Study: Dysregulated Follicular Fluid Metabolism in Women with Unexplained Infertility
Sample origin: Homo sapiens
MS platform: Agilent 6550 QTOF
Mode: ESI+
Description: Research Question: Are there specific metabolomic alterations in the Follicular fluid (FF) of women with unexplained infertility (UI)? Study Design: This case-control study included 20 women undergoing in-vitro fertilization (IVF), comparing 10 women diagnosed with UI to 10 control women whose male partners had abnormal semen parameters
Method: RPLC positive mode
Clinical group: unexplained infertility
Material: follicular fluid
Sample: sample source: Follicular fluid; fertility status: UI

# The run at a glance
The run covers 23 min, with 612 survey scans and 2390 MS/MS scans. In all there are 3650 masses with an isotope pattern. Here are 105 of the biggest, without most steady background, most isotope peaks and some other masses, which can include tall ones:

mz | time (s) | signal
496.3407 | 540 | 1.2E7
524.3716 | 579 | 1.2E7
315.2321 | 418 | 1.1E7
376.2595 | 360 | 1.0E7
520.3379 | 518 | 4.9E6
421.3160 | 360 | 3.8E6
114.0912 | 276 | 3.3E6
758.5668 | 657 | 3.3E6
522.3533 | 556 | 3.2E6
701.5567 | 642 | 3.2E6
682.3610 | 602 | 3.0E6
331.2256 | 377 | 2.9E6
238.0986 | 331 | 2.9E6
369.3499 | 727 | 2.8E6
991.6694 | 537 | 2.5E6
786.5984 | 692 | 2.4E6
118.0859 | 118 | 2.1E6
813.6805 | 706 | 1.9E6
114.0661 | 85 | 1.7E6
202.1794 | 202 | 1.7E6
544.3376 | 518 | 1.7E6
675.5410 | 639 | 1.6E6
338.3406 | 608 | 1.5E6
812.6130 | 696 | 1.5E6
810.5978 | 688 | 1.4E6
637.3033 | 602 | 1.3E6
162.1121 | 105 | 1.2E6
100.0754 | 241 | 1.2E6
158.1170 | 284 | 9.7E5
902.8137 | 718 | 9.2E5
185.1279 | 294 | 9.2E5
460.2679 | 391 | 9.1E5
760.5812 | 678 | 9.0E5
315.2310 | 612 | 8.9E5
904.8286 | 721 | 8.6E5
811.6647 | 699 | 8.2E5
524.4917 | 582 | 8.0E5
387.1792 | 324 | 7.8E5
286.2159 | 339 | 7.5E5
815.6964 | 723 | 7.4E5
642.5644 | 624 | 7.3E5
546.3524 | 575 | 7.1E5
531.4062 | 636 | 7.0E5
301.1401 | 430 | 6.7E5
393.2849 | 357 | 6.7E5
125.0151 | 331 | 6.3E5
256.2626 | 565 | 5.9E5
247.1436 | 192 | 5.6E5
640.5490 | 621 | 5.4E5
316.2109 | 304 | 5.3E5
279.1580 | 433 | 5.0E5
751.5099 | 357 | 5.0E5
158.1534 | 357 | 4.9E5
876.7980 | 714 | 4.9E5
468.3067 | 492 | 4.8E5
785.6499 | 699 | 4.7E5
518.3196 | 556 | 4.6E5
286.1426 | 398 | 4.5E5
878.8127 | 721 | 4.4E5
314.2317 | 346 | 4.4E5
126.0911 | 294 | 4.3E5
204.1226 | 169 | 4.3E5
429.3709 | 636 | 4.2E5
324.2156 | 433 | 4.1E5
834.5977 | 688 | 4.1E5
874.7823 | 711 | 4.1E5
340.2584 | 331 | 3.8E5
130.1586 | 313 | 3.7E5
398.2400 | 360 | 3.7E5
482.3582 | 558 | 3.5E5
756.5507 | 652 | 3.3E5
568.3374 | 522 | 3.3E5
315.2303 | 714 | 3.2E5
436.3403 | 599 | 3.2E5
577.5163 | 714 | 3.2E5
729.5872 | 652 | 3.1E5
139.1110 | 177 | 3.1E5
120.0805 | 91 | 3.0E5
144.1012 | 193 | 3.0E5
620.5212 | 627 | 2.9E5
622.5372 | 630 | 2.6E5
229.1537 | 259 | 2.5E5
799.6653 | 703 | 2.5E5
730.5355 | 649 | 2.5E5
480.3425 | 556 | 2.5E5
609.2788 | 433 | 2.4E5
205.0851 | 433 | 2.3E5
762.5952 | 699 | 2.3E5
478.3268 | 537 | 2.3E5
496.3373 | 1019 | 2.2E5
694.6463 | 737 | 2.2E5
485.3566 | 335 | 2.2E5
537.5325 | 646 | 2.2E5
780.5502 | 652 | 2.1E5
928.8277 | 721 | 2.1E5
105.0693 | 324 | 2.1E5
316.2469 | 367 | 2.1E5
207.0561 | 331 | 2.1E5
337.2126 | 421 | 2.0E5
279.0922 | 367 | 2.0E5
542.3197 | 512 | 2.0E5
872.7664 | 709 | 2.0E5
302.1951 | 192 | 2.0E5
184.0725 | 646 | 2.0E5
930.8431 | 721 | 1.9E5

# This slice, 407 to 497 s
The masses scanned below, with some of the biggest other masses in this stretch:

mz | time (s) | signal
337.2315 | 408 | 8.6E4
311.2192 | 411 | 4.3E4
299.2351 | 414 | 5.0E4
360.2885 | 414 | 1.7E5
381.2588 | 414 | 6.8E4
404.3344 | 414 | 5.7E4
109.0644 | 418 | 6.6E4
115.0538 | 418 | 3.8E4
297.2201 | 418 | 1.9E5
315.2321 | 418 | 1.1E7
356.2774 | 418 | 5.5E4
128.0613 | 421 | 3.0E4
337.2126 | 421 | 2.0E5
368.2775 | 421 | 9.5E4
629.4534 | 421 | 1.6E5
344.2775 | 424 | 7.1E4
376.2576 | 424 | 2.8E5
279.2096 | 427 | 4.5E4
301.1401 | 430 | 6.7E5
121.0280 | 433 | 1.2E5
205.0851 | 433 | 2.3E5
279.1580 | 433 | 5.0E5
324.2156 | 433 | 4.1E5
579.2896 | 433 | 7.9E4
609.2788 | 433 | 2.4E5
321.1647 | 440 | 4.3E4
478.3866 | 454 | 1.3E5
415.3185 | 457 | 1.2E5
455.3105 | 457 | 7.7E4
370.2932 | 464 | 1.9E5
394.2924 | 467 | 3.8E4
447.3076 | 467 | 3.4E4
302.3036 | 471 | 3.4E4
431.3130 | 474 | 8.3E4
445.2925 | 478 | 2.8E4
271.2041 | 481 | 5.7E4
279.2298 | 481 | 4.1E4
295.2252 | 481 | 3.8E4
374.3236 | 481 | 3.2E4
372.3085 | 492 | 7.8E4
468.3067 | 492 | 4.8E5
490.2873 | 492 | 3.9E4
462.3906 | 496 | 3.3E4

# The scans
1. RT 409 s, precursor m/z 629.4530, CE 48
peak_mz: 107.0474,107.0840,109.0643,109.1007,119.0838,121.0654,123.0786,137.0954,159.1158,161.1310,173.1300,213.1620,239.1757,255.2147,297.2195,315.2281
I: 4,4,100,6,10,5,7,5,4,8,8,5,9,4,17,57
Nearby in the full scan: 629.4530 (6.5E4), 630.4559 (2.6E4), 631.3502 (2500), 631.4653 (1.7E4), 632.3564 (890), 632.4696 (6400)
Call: Composition C42H61O4+; not identified further. Estimated probability 1.00.
Annotated peaks: 107.0840 = C8H11+ | 109.0643 = C7H9O+ | 109.1007 = C8H13+ | 137.0954 = C9H13O+ | 159.1158 = C12H15+ | 161.1310 = C12H17+ | 213.1620 = C16H21+ | 297.2195 = C21H29O+

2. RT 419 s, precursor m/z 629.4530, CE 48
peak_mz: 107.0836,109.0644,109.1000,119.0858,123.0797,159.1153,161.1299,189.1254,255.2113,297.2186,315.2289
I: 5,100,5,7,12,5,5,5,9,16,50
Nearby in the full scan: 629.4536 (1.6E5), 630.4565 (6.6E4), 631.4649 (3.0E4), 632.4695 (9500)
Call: Composition C42H61O4+; not identified further. Estimated probability 1.00. Class: Steroids and steroid derivatives.
Annotated peaks: 109.0644 = C7H9O+ | 109.1000 = C8H13+ | 119.0858 = C9H11+ | 123.0797 = C8H11O+ | 159.1153 = C12H15+ | 189.1254 = C13H17O+ | 297.2186 = C21H29O+ | 315.2289 = C21H31O2+

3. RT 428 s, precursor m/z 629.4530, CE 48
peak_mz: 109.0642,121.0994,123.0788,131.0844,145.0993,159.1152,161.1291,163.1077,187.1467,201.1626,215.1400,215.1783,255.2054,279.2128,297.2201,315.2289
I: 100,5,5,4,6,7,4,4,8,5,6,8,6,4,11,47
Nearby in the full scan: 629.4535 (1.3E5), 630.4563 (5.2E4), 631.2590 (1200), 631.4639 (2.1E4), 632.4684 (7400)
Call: Composition C42H61O4+; not identified further. Estimated probability 1.00.
Annotated peaks: 109.0642 = C7H9O+ | 123.0788 = C8H11O+ | 131.0844 = C10H11+ | 159.1152 = C12H15+ | 187.1467 = C14H19+ | 201.1626 = C15H21+ | 215.1783 = C16H23+ | 297.2201 = C21H29O+ | 315.2289 = C21H31O2+

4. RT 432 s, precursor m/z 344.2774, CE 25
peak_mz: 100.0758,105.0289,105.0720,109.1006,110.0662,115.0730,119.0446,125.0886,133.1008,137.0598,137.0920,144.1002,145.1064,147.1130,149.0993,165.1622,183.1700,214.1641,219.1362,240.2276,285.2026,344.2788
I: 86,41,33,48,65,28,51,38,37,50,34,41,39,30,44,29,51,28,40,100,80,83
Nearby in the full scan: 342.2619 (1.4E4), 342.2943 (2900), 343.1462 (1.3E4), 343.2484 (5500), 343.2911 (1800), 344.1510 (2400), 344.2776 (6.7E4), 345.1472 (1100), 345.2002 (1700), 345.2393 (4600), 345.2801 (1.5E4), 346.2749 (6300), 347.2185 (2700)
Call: Best ion formula, uncertain: C19H38NO4+. This scan alone may not settle the call. Some main peaks are unassigned, so the spectrum may be mixed.

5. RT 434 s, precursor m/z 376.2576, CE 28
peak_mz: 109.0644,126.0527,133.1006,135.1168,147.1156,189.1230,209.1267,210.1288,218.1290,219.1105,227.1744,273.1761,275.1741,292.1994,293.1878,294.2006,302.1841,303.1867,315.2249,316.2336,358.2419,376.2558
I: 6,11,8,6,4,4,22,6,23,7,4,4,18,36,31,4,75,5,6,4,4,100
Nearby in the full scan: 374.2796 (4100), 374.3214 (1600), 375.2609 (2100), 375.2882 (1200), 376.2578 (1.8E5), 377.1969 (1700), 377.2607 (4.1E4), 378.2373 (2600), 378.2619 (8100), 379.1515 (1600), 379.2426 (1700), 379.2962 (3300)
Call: Best ion formula, uncertain: C21H34N3O3+. Estimated probability 0.60.
Annotated peaks: 109.0644 = C7H9O+ | 133.1006 = C10H13+ | 135.1168 = C10H15+ | 147.1156 = C11H15+ | 189.1230 = C8H17N2O3+ (C13H17N lost) | 209.1267 = C11H17N2O2+ (C10H17NO lost) | 218.1290 = C14H18O2+• | 227.1744 = C12H23N2O2+ (C9H11NO lost) | 275.1741 = C16H23N2O2+ (C5H11NO lost) | 292.1994 = C16H26N3O2+ (C5H8O lost) | 302.1841 = C17H24N3O2+ (C4H10O lost) | 376.2558 = C21H34N3O3+ (precursor)
Chance of each structure for C21H33N3O3 [M+H]+: CC(C)(C)C(=O)Nc1cc(NC(=O)C(C)(C)C)cc(NC(=O)C(C)(C)C)c1, p=0.12 | CC(C)COC(=O)c1ccc(N2CCN(C)CC2)cc1NC1CCOCC1, p=0.05 | something else, p=0.83

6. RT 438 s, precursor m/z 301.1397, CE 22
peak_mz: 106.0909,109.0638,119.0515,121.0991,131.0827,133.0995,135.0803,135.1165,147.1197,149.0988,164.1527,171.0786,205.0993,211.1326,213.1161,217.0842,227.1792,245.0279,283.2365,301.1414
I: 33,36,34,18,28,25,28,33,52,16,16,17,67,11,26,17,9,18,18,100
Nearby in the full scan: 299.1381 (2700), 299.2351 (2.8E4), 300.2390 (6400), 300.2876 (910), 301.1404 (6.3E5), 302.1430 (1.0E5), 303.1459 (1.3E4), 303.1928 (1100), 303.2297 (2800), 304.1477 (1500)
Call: Low-mass fragments fit 135.1165 C10H15+, 135.0803 C9H11O+.

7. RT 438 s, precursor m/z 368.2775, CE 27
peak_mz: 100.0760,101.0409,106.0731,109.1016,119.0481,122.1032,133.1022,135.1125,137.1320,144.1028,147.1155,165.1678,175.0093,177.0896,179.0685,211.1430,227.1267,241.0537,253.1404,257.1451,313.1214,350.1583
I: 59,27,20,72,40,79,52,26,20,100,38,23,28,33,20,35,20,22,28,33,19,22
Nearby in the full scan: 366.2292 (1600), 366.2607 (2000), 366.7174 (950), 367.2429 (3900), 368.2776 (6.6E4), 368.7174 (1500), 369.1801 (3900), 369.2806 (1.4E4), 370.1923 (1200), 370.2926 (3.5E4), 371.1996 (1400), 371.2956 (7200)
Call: Best ion formula, uncertain: C21H38NO4+. This scan alone may not settle the call.

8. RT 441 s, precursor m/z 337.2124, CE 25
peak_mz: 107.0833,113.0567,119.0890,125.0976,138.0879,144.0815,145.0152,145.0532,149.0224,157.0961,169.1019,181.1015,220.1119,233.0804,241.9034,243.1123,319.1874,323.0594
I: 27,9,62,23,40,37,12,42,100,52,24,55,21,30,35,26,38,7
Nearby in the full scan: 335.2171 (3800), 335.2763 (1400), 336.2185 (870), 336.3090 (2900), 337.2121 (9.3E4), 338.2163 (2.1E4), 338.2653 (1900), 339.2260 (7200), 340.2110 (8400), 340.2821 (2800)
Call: Composition C21H30NaO2+; not identified further. Another ion of the same compound would help confirm this. Some main peaks are unassigned, so the spectrum may be mixed.

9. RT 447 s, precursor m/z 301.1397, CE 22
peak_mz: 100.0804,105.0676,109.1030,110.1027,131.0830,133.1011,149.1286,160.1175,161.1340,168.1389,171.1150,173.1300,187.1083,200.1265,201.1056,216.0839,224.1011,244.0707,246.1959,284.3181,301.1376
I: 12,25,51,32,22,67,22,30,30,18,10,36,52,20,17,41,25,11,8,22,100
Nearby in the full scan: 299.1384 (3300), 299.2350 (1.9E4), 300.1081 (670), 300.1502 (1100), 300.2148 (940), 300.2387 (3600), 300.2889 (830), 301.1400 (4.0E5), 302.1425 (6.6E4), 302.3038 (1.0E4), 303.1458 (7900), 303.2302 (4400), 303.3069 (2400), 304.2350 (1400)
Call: Best ion formula, uncertain: C16H22NaO4+.

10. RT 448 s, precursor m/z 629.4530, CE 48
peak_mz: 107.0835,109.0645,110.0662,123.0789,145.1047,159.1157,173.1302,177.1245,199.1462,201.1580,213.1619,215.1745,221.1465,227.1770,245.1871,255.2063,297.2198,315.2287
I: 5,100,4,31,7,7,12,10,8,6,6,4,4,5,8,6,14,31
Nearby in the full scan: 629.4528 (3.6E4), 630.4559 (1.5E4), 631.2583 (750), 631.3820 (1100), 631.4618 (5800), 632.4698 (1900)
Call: Best ion formula, uncertain: C42H61O4+. This scan alone may not settle the call. Estimated probability 0.89.
Annotated peaks: 109.0645 = C7H9O+ | 123.0789 = C8H11O+ | 159.1157 = C12H15+ | 199.1462 = C15H19+ | 213.1619 = C16H21+ | 297.2198 = C21H29O+ | 315.2287 = C21H31O2+

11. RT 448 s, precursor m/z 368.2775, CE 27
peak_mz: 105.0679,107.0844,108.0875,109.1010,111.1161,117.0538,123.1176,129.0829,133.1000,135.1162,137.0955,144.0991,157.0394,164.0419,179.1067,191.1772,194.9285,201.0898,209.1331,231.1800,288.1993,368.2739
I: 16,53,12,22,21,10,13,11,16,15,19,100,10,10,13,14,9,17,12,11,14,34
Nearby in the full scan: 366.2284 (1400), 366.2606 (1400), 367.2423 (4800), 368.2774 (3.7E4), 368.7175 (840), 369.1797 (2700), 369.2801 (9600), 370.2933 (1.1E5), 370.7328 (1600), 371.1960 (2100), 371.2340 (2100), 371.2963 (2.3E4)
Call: Best ion formula, uncertain: C21H38NO4+.

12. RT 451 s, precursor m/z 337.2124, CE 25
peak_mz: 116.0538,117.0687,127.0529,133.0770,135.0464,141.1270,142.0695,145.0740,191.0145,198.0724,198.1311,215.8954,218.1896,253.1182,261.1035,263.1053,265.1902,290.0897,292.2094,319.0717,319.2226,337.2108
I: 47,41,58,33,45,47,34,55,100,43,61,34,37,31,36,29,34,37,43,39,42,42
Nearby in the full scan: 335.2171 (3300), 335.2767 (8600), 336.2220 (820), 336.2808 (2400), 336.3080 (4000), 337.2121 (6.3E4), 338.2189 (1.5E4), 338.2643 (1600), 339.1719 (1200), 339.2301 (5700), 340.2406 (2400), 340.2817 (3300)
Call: Composition C21H30NaO2+; not identified further. Another ion of the same compound would help confirm this. Some main peaks are unassigned, so the spectrum may be mixed.

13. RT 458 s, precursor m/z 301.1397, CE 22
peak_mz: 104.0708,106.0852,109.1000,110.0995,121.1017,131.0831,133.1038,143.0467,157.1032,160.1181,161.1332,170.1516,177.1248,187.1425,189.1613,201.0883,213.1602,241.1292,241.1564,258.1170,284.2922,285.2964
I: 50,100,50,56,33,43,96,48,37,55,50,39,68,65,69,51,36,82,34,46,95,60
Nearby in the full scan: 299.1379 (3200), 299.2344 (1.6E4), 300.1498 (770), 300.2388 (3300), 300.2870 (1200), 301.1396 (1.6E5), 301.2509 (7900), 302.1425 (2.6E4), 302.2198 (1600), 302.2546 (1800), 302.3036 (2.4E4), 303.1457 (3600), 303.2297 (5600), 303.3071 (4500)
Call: Best ion formula, uncertain: C16H22NaO4+. Some main peaks are unassigned, so the spectrum may be mixed.

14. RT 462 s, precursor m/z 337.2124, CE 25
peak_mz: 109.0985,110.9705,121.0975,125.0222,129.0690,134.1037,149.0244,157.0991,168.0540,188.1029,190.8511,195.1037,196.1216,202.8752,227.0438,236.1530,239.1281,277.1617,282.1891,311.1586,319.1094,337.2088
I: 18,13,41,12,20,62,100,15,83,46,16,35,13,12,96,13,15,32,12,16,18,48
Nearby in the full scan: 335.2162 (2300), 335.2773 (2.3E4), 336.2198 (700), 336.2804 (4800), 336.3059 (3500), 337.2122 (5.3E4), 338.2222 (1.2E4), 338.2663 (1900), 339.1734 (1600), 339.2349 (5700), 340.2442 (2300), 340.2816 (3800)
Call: Composition C21H30NaO2+; not identified further. Another ion of the same compound would help confirm this. Some main peaks are unassigned, so the spectrum may be mixed.

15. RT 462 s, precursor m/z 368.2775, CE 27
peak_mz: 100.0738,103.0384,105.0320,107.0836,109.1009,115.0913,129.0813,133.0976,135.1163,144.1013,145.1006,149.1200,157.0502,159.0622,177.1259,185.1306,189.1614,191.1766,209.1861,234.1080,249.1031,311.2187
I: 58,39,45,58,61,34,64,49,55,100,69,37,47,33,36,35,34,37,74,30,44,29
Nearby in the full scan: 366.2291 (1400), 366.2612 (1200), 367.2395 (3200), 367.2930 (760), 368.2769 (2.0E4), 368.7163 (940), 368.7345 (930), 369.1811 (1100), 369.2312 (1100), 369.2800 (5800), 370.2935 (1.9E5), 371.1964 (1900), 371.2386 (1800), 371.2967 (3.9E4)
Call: Best ion formula, uncertain: C21H38NO4+. This scan alone may not settle the call.

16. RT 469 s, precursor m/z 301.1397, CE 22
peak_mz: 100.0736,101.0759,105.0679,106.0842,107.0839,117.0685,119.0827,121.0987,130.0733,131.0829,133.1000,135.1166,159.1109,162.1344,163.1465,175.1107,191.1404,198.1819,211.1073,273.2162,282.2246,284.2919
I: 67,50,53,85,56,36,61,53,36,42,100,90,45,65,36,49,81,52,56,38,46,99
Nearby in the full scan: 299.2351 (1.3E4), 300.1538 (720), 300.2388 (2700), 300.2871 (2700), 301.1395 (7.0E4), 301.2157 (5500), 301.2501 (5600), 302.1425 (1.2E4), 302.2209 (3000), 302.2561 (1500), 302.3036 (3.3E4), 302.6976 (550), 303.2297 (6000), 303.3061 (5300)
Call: Best ion formula, uncertain: C16H22NaO4+.

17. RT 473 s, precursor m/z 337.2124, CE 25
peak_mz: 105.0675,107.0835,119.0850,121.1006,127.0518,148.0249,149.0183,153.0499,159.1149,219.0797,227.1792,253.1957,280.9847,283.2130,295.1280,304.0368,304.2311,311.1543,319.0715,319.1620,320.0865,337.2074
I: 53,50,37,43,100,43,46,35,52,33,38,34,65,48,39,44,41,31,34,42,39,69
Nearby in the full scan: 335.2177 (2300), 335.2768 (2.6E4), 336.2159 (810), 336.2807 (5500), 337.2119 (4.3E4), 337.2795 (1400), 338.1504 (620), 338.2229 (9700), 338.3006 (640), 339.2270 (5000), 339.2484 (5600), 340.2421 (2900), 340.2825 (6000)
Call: Low-mass fragments fit 121.1006 C9H13+, 119.0850 C9H11+.

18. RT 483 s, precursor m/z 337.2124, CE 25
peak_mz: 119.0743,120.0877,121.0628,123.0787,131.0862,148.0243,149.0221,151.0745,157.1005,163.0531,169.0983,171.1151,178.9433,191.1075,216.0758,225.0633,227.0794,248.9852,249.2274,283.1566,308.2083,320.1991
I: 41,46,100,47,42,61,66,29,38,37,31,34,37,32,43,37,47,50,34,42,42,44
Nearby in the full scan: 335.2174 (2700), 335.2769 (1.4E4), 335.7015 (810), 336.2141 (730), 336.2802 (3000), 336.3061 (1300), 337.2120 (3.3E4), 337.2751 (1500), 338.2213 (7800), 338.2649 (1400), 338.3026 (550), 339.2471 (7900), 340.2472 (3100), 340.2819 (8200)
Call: Composition C21H30NaO2+; not identified further. Another ion of the same compound would help confirm this. Some main peaks are unassigned, so the spectrum may be mixed.

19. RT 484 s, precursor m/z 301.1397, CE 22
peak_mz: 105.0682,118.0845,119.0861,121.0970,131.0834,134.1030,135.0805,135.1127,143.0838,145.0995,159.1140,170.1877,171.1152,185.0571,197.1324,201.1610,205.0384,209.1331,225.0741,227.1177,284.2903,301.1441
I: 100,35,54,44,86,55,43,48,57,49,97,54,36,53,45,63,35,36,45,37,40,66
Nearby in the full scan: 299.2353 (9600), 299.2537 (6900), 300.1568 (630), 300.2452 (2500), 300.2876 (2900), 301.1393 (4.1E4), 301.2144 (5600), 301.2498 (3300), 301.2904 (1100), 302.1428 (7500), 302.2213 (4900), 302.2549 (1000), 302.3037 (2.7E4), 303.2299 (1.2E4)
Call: Low-mass fragments fit 171.1152 C13H15+.

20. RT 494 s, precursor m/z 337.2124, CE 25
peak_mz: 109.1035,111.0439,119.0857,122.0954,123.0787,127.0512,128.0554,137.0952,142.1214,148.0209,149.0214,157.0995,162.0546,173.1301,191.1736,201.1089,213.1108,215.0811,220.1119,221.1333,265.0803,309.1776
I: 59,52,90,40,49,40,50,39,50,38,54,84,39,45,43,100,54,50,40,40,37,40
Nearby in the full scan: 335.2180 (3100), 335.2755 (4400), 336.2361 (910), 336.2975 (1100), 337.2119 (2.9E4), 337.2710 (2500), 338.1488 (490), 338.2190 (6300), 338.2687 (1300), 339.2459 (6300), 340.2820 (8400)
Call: Composition C21H30NaO2+; not identified further. Another ion of the same compound would help confirm this. Some main peaks are unassigned, so the spectrum may be mixed.

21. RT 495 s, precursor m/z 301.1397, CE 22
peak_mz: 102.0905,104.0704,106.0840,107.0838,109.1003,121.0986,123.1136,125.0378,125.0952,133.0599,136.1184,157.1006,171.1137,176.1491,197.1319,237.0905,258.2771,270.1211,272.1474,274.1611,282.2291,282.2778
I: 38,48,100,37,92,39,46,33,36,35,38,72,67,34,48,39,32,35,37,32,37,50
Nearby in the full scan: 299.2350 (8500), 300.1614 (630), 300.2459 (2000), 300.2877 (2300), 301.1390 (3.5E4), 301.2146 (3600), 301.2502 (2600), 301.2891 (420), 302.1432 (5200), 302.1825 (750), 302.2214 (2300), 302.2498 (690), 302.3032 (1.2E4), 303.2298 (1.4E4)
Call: Best ion formula, uncertain: C16H22NaO4+.

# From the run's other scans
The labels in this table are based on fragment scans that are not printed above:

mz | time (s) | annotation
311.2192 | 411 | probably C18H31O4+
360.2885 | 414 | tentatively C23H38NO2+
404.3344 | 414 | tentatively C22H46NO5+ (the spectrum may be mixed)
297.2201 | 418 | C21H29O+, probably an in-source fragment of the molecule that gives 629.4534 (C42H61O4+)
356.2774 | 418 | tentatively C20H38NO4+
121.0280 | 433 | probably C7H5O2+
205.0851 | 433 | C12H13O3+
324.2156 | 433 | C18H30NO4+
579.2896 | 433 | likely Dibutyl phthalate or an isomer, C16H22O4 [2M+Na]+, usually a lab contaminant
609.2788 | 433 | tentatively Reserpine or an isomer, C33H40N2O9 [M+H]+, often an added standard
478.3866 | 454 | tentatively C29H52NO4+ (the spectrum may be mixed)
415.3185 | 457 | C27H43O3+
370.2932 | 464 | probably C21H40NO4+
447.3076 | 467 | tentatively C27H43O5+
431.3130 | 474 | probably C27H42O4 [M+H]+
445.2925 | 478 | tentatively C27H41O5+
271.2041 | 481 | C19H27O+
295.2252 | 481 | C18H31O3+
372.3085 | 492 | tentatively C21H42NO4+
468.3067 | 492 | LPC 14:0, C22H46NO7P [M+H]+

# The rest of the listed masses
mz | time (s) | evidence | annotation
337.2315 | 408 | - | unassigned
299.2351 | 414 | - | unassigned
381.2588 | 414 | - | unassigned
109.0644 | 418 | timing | probably an in-source fragment of the molecule that gives 629.4534 (C42H61O4+)
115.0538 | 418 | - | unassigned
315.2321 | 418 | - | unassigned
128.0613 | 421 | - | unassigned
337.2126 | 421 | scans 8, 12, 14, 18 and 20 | probably C21H30NaO2+ (the spectrum may be mixed)
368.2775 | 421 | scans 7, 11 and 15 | tentatively C21H38NO4+
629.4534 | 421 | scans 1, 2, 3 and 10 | C42H61O4+
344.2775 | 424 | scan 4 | tentatively C19H38NO4+ (the spectrum may be mixed)
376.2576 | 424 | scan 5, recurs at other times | tentatively C21H34N3O3+ (perhaps background, or a peak's tail)
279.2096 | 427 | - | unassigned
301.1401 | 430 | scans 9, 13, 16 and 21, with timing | probably [M+Na]+ of the molecule that gives 579.2896 (likely Dibutyl phthalate or an isomer), usually a lab contaminant
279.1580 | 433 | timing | probably [M+H]+ of the molecule that gives 579.2896 (likely Dibutyl phthalate or an isomer), usually a lab contaminant
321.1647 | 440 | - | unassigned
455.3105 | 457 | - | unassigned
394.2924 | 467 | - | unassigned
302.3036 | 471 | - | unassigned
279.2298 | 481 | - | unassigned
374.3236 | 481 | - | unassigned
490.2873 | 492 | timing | probably [M+Na]+ of the molecule that gives 468.3067 (LPC 14:0)
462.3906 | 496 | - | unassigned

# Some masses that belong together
- At 433 s, 3 masses probably come from one molecule, likely Dibutyl phthalate or an isomer (C16H22O4), usually a lab contaminant: 579.2896 [2M+Na]+, 279.1580 [M+H]+ and 301.1401 [M+Na]+.
- At 492 s, 2 masses probably come from one molecule, LPC 14:0 (C22H46NO7P): 468.3067 [M+H]+ and 490.2873 [M+Na]+.